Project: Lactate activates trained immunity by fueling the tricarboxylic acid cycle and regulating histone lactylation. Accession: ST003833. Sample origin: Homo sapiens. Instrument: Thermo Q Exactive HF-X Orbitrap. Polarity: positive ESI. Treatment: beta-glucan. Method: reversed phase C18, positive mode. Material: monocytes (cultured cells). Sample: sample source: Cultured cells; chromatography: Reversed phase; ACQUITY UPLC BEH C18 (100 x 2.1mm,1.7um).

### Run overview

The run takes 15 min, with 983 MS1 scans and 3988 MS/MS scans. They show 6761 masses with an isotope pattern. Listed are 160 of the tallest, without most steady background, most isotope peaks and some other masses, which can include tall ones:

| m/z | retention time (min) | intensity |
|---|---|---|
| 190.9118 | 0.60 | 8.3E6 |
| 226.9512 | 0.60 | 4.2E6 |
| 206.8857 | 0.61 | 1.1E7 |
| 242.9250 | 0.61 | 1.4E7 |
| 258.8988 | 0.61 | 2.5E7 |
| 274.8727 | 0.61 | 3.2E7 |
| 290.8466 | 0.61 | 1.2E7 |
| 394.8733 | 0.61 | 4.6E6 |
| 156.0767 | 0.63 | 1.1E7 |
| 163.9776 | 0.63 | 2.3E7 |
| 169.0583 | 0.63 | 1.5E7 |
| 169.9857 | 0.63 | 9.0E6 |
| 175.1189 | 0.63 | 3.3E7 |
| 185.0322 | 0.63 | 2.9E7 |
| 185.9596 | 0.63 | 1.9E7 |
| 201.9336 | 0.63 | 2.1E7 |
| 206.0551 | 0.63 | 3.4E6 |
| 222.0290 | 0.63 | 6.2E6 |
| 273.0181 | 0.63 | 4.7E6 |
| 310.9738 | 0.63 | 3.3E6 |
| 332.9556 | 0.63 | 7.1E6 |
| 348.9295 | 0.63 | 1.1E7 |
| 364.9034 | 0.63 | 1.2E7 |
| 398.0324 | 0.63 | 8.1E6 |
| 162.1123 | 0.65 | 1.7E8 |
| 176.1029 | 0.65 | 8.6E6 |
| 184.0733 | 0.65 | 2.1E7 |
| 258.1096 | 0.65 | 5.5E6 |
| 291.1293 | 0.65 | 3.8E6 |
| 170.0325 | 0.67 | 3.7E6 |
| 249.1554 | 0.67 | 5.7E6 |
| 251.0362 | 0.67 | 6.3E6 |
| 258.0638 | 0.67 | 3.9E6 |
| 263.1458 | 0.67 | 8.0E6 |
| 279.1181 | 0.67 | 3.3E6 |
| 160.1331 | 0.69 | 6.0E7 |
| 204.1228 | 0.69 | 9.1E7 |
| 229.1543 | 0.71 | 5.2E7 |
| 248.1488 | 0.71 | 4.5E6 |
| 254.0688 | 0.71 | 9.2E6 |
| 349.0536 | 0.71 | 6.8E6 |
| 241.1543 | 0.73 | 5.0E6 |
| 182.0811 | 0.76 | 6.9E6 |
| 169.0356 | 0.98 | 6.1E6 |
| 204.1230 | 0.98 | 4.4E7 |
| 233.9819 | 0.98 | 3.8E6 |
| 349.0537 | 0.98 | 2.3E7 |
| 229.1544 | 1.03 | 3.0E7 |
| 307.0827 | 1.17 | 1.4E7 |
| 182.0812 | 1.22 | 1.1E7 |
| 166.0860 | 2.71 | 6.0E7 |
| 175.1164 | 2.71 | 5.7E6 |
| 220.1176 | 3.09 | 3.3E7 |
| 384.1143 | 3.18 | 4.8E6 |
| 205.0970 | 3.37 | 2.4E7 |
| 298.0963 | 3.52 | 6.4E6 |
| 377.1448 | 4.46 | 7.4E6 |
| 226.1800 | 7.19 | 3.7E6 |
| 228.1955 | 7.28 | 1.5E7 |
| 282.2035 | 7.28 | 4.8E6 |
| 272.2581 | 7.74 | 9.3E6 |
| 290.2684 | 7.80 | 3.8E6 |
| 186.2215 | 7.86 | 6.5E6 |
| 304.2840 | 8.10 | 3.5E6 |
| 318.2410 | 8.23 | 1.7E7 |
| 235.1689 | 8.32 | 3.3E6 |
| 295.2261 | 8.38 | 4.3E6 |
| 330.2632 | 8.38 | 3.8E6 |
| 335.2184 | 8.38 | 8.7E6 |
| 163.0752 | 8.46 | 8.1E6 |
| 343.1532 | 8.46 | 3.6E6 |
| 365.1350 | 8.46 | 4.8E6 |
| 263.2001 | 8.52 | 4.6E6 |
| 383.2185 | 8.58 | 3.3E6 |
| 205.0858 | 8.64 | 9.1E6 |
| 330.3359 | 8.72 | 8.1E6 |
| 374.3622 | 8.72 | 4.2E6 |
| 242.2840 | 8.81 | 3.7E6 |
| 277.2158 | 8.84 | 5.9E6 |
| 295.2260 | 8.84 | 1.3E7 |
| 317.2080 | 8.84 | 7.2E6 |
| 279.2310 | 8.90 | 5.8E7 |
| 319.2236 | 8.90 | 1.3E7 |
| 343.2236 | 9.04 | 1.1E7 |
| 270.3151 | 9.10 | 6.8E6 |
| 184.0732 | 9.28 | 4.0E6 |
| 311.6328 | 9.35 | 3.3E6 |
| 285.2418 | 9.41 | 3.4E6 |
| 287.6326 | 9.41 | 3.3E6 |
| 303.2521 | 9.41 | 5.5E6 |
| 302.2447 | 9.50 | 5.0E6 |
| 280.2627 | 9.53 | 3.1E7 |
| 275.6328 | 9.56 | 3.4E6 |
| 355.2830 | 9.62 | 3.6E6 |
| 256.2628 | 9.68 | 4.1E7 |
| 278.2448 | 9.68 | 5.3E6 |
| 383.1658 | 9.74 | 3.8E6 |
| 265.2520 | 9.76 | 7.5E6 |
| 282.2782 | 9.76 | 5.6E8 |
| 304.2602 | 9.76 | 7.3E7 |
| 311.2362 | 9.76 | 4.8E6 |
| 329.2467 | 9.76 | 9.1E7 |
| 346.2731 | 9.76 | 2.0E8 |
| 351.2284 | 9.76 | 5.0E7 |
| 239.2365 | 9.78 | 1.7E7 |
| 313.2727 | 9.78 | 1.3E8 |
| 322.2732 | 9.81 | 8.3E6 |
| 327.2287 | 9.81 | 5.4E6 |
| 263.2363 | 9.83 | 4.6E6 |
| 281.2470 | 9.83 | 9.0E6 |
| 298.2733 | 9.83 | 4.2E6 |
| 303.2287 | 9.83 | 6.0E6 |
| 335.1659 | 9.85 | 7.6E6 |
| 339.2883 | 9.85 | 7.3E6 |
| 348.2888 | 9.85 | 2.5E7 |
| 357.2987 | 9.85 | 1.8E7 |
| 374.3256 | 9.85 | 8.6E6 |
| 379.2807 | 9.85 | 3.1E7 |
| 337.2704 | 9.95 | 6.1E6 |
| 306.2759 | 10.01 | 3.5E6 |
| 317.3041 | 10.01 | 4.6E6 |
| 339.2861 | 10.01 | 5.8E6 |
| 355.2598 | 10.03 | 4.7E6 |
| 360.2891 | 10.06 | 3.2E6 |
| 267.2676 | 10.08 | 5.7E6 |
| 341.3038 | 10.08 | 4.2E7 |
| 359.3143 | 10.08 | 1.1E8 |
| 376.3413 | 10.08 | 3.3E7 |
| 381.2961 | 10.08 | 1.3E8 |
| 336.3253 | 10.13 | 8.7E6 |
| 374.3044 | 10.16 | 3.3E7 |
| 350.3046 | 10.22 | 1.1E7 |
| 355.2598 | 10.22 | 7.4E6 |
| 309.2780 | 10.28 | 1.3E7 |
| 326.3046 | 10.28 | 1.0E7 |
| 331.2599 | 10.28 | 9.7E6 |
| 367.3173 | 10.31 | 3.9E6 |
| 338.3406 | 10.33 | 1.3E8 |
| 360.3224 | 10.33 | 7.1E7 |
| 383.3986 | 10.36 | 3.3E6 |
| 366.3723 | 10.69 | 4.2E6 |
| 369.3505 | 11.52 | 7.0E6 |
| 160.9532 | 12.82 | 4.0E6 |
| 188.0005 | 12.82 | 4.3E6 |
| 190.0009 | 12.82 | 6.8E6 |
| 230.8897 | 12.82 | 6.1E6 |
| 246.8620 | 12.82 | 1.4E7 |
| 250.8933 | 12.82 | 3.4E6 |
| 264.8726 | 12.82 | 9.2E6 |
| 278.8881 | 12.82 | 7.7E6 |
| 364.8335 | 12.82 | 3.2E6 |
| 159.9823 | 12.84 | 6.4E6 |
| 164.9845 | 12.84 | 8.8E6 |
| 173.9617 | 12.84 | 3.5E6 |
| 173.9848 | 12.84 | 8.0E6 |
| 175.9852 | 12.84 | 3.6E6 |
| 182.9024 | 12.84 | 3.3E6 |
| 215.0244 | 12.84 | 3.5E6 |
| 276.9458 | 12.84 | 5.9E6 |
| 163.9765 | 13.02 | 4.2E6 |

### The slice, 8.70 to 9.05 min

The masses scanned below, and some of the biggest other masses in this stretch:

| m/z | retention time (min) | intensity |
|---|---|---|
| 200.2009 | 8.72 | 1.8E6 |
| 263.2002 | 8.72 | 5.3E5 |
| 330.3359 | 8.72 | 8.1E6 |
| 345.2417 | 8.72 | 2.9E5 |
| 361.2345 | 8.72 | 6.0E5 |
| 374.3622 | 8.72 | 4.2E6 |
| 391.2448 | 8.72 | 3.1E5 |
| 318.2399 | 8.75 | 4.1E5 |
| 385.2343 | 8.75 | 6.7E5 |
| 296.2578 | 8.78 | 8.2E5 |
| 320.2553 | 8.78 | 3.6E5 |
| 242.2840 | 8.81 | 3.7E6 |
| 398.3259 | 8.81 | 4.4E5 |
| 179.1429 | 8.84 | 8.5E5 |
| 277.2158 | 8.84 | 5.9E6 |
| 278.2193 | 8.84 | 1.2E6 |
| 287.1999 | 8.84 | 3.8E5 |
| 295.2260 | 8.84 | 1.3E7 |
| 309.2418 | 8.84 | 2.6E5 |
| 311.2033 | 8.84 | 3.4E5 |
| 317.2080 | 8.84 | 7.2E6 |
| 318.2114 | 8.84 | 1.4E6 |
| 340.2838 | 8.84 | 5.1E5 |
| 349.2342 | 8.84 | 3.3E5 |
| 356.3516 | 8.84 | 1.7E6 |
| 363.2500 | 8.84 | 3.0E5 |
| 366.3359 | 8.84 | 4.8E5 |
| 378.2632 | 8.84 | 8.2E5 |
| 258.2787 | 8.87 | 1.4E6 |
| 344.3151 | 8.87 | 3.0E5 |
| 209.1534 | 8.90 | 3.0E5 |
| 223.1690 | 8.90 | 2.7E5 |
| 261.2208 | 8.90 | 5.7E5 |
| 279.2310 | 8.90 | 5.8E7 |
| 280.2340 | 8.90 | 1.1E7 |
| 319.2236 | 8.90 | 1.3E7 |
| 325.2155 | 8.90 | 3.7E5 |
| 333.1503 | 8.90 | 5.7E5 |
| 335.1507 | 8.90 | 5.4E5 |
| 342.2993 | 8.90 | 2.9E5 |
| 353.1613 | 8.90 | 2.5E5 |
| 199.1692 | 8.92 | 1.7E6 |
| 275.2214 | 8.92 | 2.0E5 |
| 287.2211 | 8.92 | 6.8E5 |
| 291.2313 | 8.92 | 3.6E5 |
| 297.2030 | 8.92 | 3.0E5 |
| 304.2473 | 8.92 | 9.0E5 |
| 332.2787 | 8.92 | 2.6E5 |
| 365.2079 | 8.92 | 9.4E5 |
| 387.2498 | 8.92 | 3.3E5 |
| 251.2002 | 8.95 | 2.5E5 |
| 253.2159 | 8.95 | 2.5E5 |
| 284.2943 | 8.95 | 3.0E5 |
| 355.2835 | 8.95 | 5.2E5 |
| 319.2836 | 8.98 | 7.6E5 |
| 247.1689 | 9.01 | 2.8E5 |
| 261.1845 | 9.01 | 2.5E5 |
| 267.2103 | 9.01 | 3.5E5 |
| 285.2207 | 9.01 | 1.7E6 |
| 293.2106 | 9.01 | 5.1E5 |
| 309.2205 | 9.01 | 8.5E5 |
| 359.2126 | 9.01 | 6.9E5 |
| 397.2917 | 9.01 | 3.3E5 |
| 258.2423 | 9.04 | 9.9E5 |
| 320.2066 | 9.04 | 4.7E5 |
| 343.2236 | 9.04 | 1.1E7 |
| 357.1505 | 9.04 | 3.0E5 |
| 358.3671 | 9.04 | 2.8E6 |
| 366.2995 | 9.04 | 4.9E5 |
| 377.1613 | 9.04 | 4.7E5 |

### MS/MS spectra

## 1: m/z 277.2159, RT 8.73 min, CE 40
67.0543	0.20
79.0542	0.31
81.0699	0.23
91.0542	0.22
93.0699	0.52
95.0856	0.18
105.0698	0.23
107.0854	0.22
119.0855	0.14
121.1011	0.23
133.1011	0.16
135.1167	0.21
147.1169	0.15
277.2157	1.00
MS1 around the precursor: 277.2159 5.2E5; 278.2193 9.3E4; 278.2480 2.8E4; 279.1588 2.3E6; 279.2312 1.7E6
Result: The ion is C18H29O2+. Confidence 1.00.

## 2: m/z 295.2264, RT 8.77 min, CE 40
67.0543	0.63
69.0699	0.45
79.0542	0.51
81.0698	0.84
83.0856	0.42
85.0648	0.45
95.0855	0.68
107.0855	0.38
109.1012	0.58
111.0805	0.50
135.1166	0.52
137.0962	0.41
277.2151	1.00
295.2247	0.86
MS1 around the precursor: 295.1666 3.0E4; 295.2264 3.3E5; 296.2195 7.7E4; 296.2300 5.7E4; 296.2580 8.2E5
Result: Assigned ions: 277.2151 C18H29O2+, 95.0855 C7H11+, 81.0698 C6H9+. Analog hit: FA 18:4 | [M+H]+ | delta +18.0106 | +H2O. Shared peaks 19, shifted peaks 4. Ion formula C18H31O3+. The scaffold is a hypothesis.

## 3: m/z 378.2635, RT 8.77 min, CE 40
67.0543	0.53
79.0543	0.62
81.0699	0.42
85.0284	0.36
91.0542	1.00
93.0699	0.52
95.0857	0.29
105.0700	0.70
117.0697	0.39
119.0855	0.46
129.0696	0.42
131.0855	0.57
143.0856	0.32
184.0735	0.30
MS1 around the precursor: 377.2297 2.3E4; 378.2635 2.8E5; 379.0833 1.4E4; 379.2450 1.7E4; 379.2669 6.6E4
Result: Assigned product ions: 131.0855 C10H11+, 105.0700 C8H9+, 93.0699 C7H9+, 91.0542 C7H7+, 79.0543 C6H7+, 67.0543 C5H7+. Level 4: C22H36NO4+.

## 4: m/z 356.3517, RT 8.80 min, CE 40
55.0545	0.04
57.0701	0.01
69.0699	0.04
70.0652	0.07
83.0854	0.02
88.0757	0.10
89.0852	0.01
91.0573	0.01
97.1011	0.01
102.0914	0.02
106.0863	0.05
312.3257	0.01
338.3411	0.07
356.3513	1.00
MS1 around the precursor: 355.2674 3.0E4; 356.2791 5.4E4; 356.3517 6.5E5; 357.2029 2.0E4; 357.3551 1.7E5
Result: Neutral losses: H2O to 338.3411. Fragments: 338.3411 C22H44NO+, 106.0863 C4H12NO2+, 88.0757 C4H10NO+, 70.0652 C4H8N+. Likely n-oleyldiethanolamine, CCCCCCCCC=CCCCCCCCCN(CCO)CCO or a close isomer (C22H45NO2, [M+H]+). Confidence 0.72.

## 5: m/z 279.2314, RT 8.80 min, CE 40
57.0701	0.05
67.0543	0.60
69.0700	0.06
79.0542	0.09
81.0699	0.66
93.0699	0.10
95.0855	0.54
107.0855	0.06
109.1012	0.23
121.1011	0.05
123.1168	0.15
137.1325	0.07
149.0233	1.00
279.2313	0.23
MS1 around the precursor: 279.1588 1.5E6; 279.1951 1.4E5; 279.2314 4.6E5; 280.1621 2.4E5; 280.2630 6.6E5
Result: Peaks explained: 95.0855 C7H11+, 81.0699 C6H9+, 67.0543 C5H7+. The ion is C18H31O2+. Confidence 1.00. Class: Fatty Acyls. The spectrum may be mixed.

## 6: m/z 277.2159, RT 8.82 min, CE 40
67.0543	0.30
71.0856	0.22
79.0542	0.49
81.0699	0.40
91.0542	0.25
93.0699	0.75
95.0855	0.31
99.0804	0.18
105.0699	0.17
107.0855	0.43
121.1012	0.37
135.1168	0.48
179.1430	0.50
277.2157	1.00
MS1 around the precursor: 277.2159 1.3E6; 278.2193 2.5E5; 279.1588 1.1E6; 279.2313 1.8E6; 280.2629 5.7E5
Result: Elutes with scan 2, and the two masses fit one molecule, C18H30O3, as [M+H]+ there and [M+H-H2O]+ here. The ion is then C18H29O2+.

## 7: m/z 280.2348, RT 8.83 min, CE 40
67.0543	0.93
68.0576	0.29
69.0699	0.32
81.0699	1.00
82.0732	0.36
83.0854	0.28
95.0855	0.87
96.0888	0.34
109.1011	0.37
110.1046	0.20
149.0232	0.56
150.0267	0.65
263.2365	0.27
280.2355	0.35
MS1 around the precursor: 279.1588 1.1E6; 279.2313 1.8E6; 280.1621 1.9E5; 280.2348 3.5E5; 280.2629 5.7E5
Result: The ion is C18H31O2+. The selected precursor is its M+1 isotope peak. Confidence 0.98. The spectrum may be mixed.

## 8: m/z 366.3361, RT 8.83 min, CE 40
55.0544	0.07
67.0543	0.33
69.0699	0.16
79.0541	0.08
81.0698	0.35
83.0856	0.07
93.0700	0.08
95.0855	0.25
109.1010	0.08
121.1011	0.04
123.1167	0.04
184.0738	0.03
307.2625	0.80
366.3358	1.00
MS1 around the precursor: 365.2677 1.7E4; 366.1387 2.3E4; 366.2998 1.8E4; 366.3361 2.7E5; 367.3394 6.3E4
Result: Neutral losses: C3H9N to 307.2625. Fragments: 307.2625 C20H35O2+, 81.0698 C6H9+, 67.0543 C5H7+. A weak lead: FA 18:2 ester of choline, C23H44NO2, [M]+. Confidence 0.65.

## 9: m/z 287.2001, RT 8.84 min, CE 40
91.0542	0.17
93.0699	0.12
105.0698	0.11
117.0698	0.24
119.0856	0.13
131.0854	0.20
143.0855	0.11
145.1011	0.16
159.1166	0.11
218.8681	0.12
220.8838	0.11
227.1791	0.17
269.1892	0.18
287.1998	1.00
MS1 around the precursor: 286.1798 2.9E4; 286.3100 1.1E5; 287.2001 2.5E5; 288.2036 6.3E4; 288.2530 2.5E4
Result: Peaks explained: 131.0854 C10H11+, 117.0698 C9H9+. The ion is C19H27O2+. Confidence 1.00.

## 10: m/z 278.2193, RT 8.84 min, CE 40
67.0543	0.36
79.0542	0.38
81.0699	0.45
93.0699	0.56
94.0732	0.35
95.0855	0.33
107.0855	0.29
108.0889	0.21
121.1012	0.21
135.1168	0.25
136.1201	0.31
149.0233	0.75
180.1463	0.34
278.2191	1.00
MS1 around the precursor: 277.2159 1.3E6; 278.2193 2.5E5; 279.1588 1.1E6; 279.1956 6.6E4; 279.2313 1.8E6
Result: The ion is C18H29O2+. The selected precursor is its M+1 isotope peak. Confidence 0.98.

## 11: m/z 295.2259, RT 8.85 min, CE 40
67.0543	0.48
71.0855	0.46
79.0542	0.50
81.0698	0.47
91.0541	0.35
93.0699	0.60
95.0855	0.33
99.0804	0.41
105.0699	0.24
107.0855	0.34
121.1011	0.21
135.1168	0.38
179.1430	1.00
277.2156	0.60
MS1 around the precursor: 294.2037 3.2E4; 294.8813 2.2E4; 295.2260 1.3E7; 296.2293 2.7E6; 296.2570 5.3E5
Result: Fragments: 277.2156 C18H29O2+, 179.1430 C12H19O+, 93.0699 C7H9+. C18H31O3+; most likely C18H30O3 as [M+H]+. No structure assigned. Confidence 0.91.

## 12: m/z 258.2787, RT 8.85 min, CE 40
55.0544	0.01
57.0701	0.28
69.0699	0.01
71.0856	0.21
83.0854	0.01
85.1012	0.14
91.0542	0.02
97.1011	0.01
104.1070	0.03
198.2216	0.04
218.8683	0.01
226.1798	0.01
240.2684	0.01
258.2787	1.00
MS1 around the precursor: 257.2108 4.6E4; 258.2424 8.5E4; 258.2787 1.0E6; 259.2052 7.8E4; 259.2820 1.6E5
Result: Assigned ions: 198.2216 C13H28N+, 104.1070 C5H14NO+, 85.1012 C6H13+, 83.0854 C6H11+, 71.0856 C5H11+, 57.0701 C4H9+. C16H36NO+; most likely C16H35NO as [M+H]+. No structure assigned. Confidence 0.97.

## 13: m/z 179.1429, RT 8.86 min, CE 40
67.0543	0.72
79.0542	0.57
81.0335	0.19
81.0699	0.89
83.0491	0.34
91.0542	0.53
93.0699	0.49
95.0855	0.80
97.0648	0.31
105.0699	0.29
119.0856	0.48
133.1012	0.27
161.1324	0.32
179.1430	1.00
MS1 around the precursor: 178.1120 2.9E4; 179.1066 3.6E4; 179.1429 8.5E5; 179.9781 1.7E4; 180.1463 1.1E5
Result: Appears at about the same time as scan 11, which has this ion among its fragments, so it may be a piece formed before the scan. Going by this scan only: Fragments: 95.0855 C7H11+, 81.0699 C6H9+. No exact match. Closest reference: FA 18:2 ([M+H-H2O]+ 263.2369), shifted by -84.0939 (-C6H12). (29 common, 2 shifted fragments) That gives C12H19O+. Treat the relationship as a lead only.

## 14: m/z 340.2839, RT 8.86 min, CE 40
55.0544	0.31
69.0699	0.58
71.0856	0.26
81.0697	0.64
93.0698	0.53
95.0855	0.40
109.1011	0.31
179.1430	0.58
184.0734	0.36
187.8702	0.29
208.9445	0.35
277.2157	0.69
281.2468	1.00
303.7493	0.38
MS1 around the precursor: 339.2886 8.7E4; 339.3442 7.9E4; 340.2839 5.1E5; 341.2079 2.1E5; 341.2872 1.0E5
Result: Ranked ion formulas (unconfirmed): C20H38NO3+, score 0.67. The first would be C20H37NO3 as [M+H]+. If C20H38NO3+: assigned product ions: 281.2468 C18H33O2+, 277.2157 C18H29O2+, 179.1430 C12H19O+, 93.0698 C7H9+, 81.0697 C6H9+, 69.0699 C5H9+. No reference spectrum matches.

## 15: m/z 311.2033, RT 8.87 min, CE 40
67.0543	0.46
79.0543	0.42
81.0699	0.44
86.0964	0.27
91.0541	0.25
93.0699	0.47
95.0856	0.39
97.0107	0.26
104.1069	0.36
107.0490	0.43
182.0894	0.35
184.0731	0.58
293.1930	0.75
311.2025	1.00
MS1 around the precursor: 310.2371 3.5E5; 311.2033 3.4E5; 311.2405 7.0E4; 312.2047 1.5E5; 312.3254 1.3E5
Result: Neutral losses: H2O to 293.1930. Low-mass fragments fit 95.0856 C7H11+, 93.0699 C7H9+, 81.0699 C6H9+, 79.0543 C6H7+, 67.0543 C5H7+. No formula scored well. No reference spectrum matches.

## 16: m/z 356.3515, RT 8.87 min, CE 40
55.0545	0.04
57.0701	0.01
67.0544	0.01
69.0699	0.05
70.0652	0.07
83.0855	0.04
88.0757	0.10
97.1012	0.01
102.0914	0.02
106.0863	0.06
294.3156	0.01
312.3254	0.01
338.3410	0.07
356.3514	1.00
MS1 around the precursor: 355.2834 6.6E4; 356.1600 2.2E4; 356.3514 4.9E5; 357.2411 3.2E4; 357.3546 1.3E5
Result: Neutral losses: H2O to 338.3410. Assigned ions: 338.3410 C22H44NO+, 106.0863 C4H12NO2+, 88.0757 C4H10NO+, 70.0652 C4H8N+. Likely n-oleyldiethanolamine, CCCCCCCCC=CCCCCCCCCN(CCO)CCO or a close isomer (C22H45NO2, [M+H]+). Confidence 0.71.

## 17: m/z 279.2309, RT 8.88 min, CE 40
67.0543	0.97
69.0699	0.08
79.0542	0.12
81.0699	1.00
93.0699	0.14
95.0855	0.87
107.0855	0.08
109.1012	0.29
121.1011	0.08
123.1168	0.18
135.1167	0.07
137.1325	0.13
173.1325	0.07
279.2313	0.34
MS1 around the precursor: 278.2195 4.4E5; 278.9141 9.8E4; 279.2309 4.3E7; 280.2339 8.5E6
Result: Peaks explained: 81.0699 C6H9+, 67.0543 C5H7+. The ion is C18H31O2+. Confidence 1.00. Class: Fatty Acyls.

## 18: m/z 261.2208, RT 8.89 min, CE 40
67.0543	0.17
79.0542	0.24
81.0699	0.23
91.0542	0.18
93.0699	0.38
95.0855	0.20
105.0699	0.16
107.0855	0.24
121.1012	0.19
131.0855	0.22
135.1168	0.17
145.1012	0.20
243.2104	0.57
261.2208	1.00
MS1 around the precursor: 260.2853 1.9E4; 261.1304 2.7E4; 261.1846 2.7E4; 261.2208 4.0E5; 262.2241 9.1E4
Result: Fragment formulas: 243.2104 C18H27+, 93.0699 C7H9+. The ion is C18H29O+. Confidence 1.00.

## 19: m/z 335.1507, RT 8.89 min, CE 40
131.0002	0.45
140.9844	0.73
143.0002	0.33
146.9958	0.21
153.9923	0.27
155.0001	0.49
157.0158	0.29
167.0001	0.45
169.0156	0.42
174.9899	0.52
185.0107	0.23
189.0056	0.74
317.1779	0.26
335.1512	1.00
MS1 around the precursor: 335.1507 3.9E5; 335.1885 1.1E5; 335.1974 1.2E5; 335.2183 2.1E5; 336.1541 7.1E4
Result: Probably not a sample metabolite as such: nickel adduct ion, NiC18H29O2+. Confidence 0.67. The spectrum may be mixed.

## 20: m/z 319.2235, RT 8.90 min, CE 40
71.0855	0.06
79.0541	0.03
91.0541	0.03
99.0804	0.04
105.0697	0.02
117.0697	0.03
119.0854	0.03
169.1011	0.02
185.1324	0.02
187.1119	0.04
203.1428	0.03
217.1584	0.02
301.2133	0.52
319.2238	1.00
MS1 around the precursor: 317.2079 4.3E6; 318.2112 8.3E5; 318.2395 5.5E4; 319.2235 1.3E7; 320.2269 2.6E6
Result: Neutral losses: H2O to 301.2133. Low-mass fragments fit 119.0854 C9H11+, 117.0697 C9H9+, 99.0804 C6H11O+, 91.0541 C7H7+, 71.0855 C5H11+. Ranked ion formulas (unconfirmed): C15H31N2O5+, score 0.13; C18H32NaO3+, score 0.13. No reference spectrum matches.

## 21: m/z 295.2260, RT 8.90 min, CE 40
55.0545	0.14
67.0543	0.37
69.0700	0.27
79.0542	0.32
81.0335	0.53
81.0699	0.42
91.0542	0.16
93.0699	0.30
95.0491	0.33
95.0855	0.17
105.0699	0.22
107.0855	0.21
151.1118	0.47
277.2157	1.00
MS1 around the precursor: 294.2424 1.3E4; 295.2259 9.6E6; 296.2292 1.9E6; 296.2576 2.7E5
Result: Neutral losses: H2O to 277.2157. Peaks explained: 277.2157 C18H29O2+, 81.0335 C5H5O+. C18H31O3+; most likely C18H30O3 as [M+H]+. No structure assigned. Confidence 0.99. Class: Fatty Acyls.

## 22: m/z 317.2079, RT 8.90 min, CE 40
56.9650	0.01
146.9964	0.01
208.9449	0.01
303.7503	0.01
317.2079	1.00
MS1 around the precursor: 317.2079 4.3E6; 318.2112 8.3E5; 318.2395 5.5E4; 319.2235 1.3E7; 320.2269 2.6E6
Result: Elutes with scan 11, and together they fit one molecule, C18H30O3, as [M+H]+ there and [M+Na]+ here. That would make the ion C18H30NaO3+.

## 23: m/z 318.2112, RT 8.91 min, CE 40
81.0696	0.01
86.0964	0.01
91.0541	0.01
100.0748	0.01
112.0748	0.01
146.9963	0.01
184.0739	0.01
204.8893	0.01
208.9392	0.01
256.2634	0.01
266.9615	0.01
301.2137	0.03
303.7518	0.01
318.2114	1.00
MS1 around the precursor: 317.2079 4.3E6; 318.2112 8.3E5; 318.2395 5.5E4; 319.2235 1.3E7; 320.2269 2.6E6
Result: Low-mass fragments fit 91.0541 C7H7+, 86.0964 C5H12N+, 81.0696 C6H9+. No formula scored well. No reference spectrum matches.

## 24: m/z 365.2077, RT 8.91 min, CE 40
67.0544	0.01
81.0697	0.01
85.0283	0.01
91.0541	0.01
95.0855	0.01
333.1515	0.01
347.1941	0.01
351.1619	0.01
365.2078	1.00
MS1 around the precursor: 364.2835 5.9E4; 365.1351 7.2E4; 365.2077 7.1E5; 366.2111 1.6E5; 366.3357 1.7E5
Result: Assigned product ions: 95.0855 C7H11+, 91.0541 C7H7+, 85.0283 C4H5O2+, 81.0697 C6H9+, 67.0544 C5H7+. Best ion formula, uncertain: C22H30NaO3+. Confidence 0.62.
Ranked candidates for C22H30O3 [M+Na]+:
- megestrol, CC(=O)C1(O)CCC2C3C=C(C)C4=CC(=O)CCC4(C)C3CCC21C (11%)
- other (89%)

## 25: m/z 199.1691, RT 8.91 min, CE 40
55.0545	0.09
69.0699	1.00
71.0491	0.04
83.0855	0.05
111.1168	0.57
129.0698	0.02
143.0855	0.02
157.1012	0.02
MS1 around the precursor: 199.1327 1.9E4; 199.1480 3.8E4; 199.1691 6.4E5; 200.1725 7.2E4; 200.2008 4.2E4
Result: Assigned ions: 111.1168 C8H15+, 69.0699 C5H9+, 55.0545 C4H7+. The ion is C12H23O2+. Confidence 1.00.

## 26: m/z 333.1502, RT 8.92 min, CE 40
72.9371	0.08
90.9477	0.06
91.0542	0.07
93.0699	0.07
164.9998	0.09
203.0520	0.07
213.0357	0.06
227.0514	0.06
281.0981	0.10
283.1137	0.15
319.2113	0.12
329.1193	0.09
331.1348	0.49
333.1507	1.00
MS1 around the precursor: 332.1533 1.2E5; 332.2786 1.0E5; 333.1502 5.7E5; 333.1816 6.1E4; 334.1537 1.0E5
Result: Low-mass fragments fit 93.0699 C7H9+, 91.0542 C7H7+. No formula scored well. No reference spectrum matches.

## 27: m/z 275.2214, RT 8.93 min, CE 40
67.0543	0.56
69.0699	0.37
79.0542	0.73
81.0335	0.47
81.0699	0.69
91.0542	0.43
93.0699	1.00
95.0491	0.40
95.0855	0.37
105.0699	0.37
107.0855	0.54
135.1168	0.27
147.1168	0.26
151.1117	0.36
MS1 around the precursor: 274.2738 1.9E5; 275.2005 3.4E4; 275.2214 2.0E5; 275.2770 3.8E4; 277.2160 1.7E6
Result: Peaks explained: 93.0699 C7H9+, 81.0699 C6H9+, 79.0542 C6H7+. Best ion formula, uncertain: C15H31O4+. Confidence 0.80.

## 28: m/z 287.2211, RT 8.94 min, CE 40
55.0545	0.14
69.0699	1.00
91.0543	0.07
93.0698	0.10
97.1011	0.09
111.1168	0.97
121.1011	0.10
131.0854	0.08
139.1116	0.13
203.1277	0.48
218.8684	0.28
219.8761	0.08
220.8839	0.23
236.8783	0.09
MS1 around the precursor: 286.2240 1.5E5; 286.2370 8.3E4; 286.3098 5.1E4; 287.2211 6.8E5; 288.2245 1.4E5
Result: Assigned ions: 203.1277 C10H19O4+, 139.1116 C9H15O+, 121.1011 C9H13+, 111.1168 C8H15+, 69.0699 C5H9+, 55.0545 C4H7+. C16H31O4+; most likely C16H30O4 as [M+H]+. No structure assigned. Confidence 0.97.
Ranked candidates for C16H30O4 [M+H]+:
- 2,2,4-Trimethyl-1,3-pentadienol diisobutyrate, CC(C)C(=O)OCC(C)(C)C(OC(=O)C(C)C)C(C)C (16%)
- other (84%)

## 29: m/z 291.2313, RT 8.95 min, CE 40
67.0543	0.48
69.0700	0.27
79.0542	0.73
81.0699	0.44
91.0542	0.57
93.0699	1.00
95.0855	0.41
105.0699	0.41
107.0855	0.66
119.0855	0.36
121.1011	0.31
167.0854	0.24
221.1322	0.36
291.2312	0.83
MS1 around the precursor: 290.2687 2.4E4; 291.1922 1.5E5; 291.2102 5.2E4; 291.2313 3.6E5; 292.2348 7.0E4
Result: The ion is C19H31O2+. Confidence 0.99.

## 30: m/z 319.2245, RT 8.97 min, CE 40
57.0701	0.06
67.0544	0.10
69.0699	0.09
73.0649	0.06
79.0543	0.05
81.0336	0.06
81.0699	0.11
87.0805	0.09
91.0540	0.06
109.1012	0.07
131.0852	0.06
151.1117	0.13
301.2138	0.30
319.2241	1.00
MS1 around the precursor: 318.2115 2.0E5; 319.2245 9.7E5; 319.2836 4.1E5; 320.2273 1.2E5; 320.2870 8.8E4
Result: Neutral losses: H2O to 301.2138. Low-mass fragments fit 151.1117 C10H15O+, 87.0805 C5H11O+, 81.0699 C6H9+, 69.0699 C5H9+, 67.0544 C5H7+. No formula scored well. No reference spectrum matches.

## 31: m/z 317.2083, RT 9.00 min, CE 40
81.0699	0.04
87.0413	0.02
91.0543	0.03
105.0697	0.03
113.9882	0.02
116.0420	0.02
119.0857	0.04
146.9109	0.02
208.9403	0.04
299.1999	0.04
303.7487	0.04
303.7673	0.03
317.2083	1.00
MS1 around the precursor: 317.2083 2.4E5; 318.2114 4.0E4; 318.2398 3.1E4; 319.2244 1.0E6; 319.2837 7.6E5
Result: Comes out with scan 11, and together they fit one molecule, C18H30O3, as [M+H]+ there and [M+Na]+ here. That would make the ion C18H30NaO3+.

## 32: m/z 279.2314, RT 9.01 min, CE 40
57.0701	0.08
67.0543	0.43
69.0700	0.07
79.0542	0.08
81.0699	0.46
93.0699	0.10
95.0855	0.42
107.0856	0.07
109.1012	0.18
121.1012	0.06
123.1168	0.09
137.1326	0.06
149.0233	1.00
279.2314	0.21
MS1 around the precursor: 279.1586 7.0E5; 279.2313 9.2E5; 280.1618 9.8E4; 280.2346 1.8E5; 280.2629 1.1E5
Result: The ion is C18H31O2+. Confidence 1.00. Class: Fatty Acyls.

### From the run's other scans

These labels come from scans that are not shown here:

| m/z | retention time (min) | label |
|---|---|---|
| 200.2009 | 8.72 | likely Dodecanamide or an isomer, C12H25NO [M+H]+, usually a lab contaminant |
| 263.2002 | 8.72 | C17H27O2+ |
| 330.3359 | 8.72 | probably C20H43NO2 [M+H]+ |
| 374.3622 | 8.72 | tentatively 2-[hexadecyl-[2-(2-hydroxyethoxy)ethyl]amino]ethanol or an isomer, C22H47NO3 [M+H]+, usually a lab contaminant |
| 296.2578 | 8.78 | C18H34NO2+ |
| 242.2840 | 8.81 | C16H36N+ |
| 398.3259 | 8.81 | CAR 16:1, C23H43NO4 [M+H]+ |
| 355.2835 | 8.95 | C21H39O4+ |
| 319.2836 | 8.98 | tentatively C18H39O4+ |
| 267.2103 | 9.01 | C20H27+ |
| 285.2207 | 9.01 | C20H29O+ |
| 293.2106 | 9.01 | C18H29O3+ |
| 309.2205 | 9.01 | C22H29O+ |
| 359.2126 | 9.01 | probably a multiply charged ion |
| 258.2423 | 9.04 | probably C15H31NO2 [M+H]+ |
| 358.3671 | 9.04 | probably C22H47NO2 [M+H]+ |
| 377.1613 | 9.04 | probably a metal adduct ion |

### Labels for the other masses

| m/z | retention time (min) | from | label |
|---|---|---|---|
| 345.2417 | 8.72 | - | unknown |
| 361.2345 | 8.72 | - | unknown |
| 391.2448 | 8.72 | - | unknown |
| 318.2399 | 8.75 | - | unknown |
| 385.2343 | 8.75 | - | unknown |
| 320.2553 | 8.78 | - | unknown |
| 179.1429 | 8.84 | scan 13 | C12H19O+ |
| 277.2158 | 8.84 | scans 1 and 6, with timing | probably [M+H-H2O]+ of the molecule that gives 295.2260 (C18H30O3) |
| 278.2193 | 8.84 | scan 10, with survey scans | probably an isotope peak of 277.2158 |
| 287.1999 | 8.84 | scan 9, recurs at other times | C19H27O2+ (perhaps background, or a peak's tail) |
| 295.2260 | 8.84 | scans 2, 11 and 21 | probably C18H30O3 [M+H]+ |
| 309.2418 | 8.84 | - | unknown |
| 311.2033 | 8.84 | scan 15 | unknown |
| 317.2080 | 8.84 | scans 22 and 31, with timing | probably [M+Na]+ of the molecule that gives 295.2260 (C18H30O3) |
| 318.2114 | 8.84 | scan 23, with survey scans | probably an isotope peak of 317.2080 |
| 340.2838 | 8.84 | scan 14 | unknown |
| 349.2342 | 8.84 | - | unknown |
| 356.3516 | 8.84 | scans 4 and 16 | likely n-oleyldiethanolamine or an isomer, C22H45NO2 [M+H]+, usually a lab contaminant |
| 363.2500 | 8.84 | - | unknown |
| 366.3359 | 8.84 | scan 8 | tentatively FA 18:2 ester of choline, C23H44NO2 [M]+ |
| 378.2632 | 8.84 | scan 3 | C22H36NO4+ |
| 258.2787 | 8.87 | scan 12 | probably C16H35NO [M+H]+ |
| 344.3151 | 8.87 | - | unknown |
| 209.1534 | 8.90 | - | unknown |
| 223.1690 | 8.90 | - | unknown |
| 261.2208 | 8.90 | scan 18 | C18H29O+ |
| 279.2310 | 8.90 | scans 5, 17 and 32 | C18H31O2+ (the spectrum may be mixed) |
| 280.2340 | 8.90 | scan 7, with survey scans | probably an isotope peak of 279.2310 |
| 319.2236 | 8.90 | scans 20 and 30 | unknown |
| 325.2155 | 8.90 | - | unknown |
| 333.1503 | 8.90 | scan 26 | unknown |
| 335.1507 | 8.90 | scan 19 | probably a nickel adduct ion |
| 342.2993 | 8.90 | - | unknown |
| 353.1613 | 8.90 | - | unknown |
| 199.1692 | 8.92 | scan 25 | C12H23O2+ |
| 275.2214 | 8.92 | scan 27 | tentatively C15H31O4+ |
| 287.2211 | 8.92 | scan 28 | probably C16H30O4 [M+H]+ |
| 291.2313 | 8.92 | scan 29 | C19H31O2+ |
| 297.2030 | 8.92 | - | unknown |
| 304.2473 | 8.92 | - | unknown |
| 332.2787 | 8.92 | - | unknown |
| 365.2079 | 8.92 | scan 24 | tentatively C22H30NaO3+ |
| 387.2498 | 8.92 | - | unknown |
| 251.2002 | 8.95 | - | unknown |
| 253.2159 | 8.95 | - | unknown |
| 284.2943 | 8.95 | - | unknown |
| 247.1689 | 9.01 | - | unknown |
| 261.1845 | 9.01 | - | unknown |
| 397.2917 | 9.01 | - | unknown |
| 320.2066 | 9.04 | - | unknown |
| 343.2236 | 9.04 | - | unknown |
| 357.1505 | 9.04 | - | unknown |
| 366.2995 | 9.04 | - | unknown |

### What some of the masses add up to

- At 8.84 min, 3 masses probably come from one molecule, C18H30O3: 295.2260 [M+H]+, 317.2080 [M+Na]+ and 277.2158 [M+H-H2O]+.